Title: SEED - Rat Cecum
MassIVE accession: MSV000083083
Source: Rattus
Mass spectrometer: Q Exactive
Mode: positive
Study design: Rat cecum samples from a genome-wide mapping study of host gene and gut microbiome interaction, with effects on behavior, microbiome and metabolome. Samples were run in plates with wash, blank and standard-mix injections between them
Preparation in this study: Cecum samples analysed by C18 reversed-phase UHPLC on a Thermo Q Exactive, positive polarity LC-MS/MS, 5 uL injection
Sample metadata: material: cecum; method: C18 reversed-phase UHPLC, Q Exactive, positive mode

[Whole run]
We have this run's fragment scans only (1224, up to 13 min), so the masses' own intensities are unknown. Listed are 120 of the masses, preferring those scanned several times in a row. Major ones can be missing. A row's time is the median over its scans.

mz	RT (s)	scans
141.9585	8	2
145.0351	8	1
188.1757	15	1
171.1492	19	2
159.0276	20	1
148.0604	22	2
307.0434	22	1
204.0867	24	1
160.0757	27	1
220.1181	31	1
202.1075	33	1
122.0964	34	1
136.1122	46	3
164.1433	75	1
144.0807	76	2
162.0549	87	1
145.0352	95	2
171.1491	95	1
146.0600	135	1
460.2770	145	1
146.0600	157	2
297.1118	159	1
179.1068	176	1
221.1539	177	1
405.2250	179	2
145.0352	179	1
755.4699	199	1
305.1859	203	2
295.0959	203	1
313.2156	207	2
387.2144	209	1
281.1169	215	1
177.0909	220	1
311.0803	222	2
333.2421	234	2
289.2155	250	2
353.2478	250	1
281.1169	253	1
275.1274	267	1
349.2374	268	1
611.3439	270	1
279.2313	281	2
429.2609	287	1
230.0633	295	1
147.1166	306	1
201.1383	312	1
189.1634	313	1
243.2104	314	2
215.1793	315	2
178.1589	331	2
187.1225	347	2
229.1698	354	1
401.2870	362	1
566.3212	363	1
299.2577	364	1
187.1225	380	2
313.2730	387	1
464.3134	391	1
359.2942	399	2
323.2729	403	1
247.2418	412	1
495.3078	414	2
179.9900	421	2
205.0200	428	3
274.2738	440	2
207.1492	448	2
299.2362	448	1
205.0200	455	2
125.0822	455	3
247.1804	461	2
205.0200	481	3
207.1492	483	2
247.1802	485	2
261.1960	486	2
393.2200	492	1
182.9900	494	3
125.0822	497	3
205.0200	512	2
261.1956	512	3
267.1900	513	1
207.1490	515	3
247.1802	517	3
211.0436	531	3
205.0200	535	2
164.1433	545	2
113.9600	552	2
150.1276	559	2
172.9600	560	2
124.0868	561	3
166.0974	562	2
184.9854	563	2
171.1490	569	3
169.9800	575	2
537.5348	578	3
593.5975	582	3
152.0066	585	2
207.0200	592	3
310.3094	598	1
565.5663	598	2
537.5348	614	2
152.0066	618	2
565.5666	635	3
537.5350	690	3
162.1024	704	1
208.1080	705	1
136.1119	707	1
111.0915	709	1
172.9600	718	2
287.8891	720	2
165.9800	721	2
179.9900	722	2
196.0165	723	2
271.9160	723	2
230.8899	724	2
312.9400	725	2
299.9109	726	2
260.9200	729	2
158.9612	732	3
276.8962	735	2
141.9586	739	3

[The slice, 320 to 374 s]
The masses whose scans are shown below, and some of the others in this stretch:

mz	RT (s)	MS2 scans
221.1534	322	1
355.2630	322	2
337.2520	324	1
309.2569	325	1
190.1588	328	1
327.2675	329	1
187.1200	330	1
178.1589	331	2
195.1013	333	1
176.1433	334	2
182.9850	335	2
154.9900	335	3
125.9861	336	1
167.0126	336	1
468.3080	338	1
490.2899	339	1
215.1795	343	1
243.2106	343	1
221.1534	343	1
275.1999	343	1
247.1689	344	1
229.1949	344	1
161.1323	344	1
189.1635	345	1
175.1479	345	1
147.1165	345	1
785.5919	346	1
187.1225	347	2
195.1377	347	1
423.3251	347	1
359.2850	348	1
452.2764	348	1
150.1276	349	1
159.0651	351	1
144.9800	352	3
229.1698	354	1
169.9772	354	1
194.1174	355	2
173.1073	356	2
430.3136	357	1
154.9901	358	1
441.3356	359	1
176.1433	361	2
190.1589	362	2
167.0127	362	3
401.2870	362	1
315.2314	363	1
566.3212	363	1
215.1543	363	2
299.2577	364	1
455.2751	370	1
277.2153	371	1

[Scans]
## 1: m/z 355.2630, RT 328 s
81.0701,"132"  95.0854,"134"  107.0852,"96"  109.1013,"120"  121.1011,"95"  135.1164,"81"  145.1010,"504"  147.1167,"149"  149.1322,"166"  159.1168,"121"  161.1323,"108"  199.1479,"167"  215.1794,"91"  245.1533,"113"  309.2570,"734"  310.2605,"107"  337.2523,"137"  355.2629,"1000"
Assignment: The ion is C24H35O2+. Estimated probability 1.00. Likely class: Steroids and steroid derivatives.
Fragment ions:
355.2629: precursor
337.2523: C24H33O+ (H2O lost)
309.2570: C23H33+ (CH2O2 lost)
245.1533: C16H21O2+
215.1794: C16H23+
199.1479: C15H19+
161.1323: C12H17+
159.1168: C12H15+
149.1322: C11H17+
147.1167: C11H15+
145.1010: C11H13+
135.1164: C10H15+
121.1011: C9H13+
109.1013: C8H13+
107.0852: C8H11+
95.0854: C7H11+
81.0701: C6H9+

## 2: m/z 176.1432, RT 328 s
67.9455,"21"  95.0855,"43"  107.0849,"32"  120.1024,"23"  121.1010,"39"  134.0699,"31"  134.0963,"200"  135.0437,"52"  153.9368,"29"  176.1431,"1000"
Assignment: The ion is C12H18N+. Estimated probability 0.99.
Fragment ions:
176.1431: precursor
134.0963: C9H12N+ (C3H6 lost)
121.1010: C9H13+ (C3H5N lost)
107.0849: C8H11+ (C4H7N lost)
95.0855: C7H11+ (C5H7N lost)

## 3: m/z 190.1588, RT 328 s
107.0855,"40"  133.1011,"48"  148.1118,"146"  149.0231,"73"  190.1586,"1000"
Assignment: Ion C13H20N+, likely [M+H]+ of C13H19N; structure open. Estimated probability 0.90.
Possible structures for C13H19N [M+H]+ (probability):
7% C=CCC1CC=C2CCC(=C)CC2N1
4% CC(C)C12C=CC(C)(CC1)C(C#N)C2
89% none of these
Fragment ions:
190.1586: precursor
148.1118: C10H14N+ (C3H6 lost)
133.1011: C10H13+ (C3H7N lost)
107.0855: C8H11+ (C5H9N lost)

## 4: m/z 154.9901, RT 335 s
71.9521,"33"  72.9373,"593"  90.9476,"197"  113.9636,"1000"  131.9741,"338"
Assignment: Reads as inorganic or metal-containing ion. Estimated probability 0.80.

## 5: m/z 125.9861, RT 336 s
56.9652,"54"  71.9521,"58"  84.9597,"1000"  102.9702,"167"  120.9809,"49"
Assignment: Probably not a sample metabolite as such: calcium adduct ion, CaC3H4NO2+. Estimated probability 0.65.

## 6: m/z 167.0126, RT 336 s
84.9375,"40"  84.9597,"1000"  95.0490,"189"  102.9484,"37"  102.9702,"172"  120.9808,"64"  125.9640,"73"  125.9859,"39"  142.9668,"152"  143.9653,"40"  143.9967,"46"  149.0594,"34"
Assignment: Reads as inorganic or metal-containing ion. Estimated probability 0.80.

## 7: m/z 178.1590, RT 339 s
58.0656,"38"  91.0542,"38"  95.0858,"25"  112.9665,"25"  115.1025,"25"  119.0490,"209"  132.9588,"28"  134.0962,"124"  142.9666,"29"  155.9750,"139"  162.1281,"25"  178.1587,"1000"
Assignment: Tentative composition C12H20N+.

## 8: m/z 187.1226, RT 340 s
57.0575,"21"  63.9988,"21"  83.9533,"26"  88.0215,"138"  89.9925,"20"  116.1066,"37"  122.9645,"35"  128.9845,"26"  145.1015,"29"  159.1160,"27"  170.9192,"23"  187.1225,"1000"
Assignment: Tentative composition C12H15N2+. This scan alone may not settle the call.

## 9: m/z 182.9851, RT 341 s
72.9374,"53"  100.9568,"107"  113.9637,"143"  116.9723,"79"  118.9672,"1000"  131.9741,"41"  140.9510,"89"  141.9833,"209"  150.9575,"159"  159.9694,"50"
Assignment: Reads as inorganic or metal-containing ion. Estimated probability 0.80.

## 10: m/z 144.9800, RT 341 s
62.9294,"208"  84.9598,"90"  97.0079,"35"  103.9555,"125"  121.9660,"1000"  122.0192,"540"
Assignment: Reads as inorganic or metal-containing ion. Estimated probability 0.80.

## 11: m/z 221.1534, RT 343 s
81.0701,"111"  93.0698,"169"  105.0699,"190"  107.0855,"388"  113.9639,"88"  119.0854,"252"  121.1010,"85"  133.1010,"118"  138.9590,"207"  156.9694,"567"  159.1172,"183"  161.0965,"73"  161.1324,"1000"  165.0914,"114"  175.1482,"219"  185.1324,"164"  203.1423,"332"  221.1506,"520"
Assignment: Mass differences fit H2O to 203.1423, 2 H2O to 185.1324, CH2O2 to 175.1482, C2H4O2 to 161.1324. Low-mass fragments fit 165.0914 C10H13O2+, 161.1324 C12H17+, 159.1172 C12H15+, 133.1010 C10H13+, 121.1010 C9H13+, 119.0854 C9H11+, 107.0855 C8H11+, 105.0699 C8H9+, 93.0698 C7H9+, 81.0701 C6H9+. Formula: undetermined. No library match.

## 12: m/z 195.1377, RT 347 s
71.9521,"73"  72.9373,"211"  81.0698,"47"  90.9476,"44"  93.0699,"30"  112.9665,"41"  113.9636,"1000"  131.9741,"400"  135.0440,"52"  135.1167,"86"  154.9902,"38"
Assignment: Ion C12H19O2+, likely [M+H]+ of C12H18O2; structure open. Much of the strong signal is not assigned to this ion.

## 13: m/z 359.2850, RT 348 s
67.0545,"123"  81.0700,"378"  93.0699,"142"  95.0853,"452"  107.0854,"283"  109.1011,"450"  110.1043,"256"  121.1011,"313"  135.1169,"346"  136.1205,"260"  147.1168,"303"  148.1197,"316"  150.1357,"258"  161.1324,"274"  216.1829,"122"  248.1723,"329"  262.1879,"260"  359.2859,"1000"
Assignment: Low-mass fragments fit 147.1168 C11H15+, 135.1169 C10H15+, 121.1011 C9H13+, 109.1011 C8H13+, 107.0854 C8H11+, 95.0853 C7H11+, 93.0699 C7H9+, 81.0700 C6H9+, 67.0545 C5H7+. Formula: undetermined. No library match.

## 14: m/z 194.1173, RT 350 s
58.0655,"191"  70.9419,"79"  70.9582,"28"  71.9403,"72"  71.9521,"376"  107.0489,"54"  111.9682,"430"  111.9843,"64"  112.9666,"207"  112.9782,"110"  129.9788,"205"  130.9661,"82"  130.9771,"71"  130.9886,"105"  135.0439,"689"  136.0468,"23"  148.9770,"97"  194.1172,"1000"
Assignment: Ion C11H16NO2+, likely [M]+ of C11H16NO2; structure open.

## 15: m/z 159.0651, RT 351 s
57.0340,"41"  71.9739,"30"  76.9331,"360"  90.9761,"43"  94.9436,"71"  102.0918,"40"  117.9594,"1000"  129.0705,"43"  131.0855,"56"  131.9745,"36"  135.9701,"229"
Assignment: Reads as inorganic or metal-containing ion. Estimated probability 0.80.

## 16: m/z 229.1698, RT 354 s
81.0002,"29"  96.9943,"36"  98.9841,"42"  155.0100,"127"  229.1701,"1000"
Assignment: Tentative composition C15H21N2+. This scan alone may not settle the call.

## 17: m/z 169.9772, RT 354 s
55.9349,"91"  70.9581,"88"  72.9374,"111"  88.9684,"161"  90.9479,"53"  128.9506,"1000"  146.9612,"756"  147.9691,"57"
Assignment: Reads as inorganic or metal-containing ion. Estimated probability 0.80.

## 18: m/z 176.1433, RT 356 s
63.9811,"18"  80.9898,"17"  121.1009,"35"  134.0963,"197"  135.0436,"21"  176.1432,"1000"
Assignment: The ion is C12H18N+. Estimated probability 0.98.
Fragment ions:
176.1432: precursor
134.0963: C9H12N+ (C3H6 lost)
121.1009: C9H13+ (C3H5N lost)

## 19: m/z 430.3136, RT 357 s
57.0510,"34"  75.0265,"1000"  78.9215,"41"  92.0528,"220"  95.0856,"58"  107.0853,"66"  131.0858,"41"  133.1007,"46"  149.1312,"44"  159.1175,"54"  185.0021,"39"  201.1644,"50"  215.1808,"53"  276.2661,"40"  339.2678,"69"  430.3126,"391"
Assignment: Ion C27H44NOS+, likely [M+H-2H2O]+ of C27H47NO3S; structure open. Estimated probability 0.77.
Possible structures for C27H47NO3S [M+H-2H2O]+ (probability):
24% CSCCNC(=O)CCC(C)C1CCC2C3C(O)CC4CC(O)CCC4(C)C3CCC12C
11% CSCCNC(=O)CCC(C)C1CCC2C3CC(O)C4CC(O)CCC4(C)C3CCC12C (in silico)
4% CSCCNC(=O)CCC(C)C1CCC2C3CCC4CC(O)CCC4(C)C3CC(O)C12C
61% none of these
Fragment ions:
430.3126: precursor
339.2678: C24H35O+ (C3H9NS lost)
201.1644: C15H21+
159.1175: C12H15+
133.1007: C10H13+
131.0858: C10H11+
107.0853: C8H11+
95.0856: C7H11+
92.0528: C3H10NS+
75.0265: C3H7S+

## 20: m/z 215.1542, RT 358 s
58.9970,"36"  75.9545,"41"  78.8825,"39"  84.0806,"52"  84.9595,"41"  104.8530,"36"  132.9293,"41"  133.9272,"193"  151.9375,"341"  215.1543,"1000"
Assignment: Reads as inorganic or metal-containing ion. This scan alone may not settle the call. Estimated probability 0.78.

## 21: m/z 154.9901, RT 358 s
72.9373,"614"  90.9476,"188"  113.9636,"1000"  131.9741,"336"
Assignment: Reads as inorganic or metal-containing ion. Estimated probability 0.80.

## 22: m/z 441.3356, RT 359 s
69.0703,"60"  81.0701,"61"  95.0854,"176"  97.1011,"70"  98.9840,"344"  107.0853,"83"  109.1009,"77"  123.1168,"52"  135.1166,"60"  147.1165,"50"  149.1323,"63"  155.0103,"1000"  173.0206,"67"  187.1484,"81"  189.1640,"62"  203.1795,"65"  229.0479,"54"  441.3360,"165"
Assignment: Tentative composition C29H45O3+. This scan alone may not settle the call. Much of the strong signal is not assigned to this ion.

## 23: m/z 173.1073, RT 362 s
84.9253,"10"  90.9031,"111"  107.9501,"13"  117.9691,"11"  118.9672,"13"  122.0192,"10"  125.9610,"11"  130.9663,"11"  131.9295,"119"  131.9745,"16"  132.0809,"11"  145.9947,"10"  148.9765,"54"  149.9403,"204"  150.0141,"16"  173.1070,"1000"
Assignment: Reads as inorganic or metal-containing ion. Estimated probability 0.80.

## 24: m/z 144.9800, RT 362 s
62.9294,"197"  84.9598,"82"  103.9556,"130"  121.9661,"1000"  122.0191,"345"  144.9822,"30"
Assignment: Reads as inorganic or metal-containing ion. Estimated probability 0.80.

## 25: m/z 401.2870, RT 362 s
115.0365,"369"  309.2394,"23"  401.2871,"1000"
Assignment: Ion C20H42NaO6+, likely [M+Na]+ of C20H42O6; structure open. Estimated probability 0.85.
Fragment ions:
401.2871: precursor
309.2394: C17H34NaO3+ (C3H8O3 lost)
115.0365: C3H8NaO3+

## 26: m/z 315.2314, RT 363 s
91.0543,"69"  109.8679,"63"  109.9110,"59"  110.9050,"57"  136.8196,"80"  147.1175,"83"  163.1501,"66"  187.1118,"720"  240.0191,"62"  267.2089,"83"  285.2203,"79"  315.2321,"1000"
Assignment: The ion is C21H31O2+. Estimated probability 0.91.
Possible structures for C21H30O2 [M+H]+ (probability):
38% 17beta-Hydroxy-7alpha,17-dimethylandrosta-1,4-dien-3-one, CC1CC2=CC(=O)C=CC2(C)C2CCC3(C)C(CCC3(C)O)C12
5% CCC(C)(C)C1=CC(Cc2ccc(OC)cc2)C=C1CCOC
5% COc1cc2c(cc1C)C1CCC3(C)C(OC)CCC3C1CC2
52% none of these
Fragment ions:
315.2321: precursor
285.2203: C20H29O+ (CH2O lost)
187.1118: C13H15O+
147.1175: C11H15+
91.0543: C7H7+

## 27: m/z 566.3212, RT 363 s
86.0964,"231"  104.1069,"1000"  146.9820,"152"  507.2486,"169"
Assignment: A weak lead: LPC 20:4, C28H50NO7P, [M+Na]+. Estimated probability 0.54.
Fragment ions:
507.2486: C25H41NaO7P+ (C3H9N lost)
146.9820: C2H5NaO4P+
104.1069: C5H14NO+
86.0964: C5H12N+

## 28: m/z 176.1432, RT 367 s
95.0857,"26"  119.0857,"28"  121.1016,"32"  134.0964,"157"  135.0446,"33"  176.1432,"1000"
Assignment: The ion is C12H18N+. Estimated probability 0.99.
Fragment ions:
176.1432: precursor
134.0964: C9H12N+ (C3H6 lost)
121.1016: C9H13+ (C3H5N lost)
119.0857: C9H11+ (C3H7N lost)
95.0857: C7H11+ (C5H7N lost)

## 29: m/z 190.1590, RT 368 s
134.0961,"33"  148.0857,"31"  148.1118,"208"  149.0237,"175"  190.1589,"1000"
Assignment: The ion is C13H20N+. Estimated probability 1.00.
Possible structures for C13H19N [M+H]+ (probability):
4% 3,3-dimethyl-6-propan-2-yl-1,2-dihydroindole, CC(C)c1ccc2c(c1)NCC2(C)C
4% 2-methyl-8-propan-2-yl-1,2,3,4-tetrahydroquinoline, CC1CCc2cccc(C(C)C)c2N1
4% 3,3-dimethyl-7-propan-2-yl-1,2-dihydroindole, CC(C)c1cccc2c1NCC2(C)C
88% none of these
Fragment ions:
190.1589: precursor
148.1118: C10H14N+ (C3H6 lost)
134.0961: C9H12N+ (C4H8 lost)

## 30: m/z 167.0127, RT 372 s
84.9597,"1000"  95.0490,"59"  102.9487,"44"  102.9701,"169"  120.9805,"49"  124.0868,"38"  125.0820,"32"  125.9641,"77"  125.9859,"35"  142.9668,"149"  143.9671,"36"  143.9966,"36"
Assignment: Reads as inorganic or metal-containing ion. Estimated probability 0.80.

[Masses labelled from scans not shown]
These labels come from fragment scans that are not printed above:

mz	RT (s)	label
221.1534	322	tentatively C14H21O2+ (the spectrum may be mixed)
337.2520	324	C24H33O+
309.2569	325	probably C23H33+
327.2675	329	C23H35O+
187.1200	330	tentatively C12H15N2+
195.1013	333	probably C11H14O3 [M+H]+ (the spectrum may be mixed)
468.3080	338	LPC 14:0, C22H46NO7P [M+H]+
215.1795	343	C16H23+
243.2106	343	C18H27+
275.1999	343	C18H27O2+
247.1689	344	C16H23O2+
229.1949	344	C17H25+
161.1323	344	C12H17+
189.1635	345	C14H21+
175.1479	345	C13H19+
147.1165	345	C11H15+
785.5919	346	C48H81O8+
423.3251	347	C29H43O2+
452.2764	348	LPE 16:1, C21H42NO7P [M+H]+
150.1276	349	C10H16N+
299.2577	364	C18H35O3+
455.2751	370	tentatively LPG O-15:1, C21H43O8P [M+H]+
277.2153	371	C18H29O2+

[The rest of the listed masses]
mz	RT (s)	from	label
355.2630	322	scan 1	C24H35O2+
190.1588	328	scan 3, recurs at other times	probably C13H19N [M+H]+ (perhaps background, or a peak's tail)
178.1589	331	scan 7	tentatively C12H20N+
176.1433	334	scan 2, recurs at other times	C12H18N+ (perhaps background, or a peak's tail)
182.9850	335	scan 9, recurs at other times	probably an inorganic or metal-containing ion (perhaps background, or a peak's tail)
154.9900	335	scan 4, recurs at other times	probably an inorganic or metal-containing ion (perhaps background, or a peak's tail)
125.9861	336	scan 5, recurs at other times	probably a calcium adduct ion (perhaps background, or a peak's tail)
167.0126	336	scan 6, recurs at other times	probably an inorganic or metal-containing ion (perhaps background, or a peak's tail)
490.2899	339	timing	probably [M+Na]+ of the molecule that gives 468.3080 (LPC 14:0)
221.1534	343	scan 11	unknown
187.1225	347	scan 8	tentatively C12H15N2+
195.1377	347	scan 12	probably C12H18O2 [M+H]+ (the spectrum may be mixed)
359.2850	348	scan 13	unknown
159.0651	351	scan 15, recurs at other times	probably an inorganic or metal-containing ion (perhaps background, or a peak's tail)
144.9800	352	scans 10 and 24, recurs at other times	probably an inorganic or metal-containing ion (perhaps background, or a peak's tail)
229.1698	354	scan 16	tentatively C15H21N2+
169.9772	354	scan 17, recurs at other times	probably an inorganic or metal-containing ion (perhaps background, or a peak's tail)
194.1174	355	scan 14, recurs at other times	probably C11H16NO2 [M]+ (perhaps background, or a peak's tail)
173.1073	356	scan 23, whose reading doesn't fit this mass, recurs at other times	unknown (perhaps background, or a peak's tail)
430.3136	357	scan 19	probably C27H47NO3S [M+H-2H2O]+
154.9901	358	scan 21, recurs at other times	probably an inorganic or metal-containing ion (perhaps background, or a peak's tail)
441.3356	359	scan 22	tentatively C29H45O3+ (the spectrum may be mixed)
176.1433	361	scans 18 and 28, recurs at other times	C12H18N+ (perhaps background, or a peak's tail)
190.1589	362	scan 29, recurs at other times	C13H20N+ (perhaps background, or a peak's tail)
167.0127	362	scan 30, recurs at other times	probably an inorganic or metal-containing ion (perhaps background, or a peak's tail)
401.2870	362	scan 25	probably C20H42O6 [M+Na]+
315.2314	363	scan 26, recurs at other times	C21H31O2+ (perhaps background, or a peak's tail)
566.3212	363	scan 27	tentatively LPC 20:4, C28H50NO7P [M+Na]+
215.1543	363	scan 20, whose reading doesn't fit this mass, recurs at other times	unknown (perhaps background, or a peak's tail)

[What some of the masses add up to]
- At 338 s, 2 masses probably come from one molecule, LPC 14:0 (C22H46NO7P): 468.3080 [M+H]+ and 490.2899 [M+Na]+.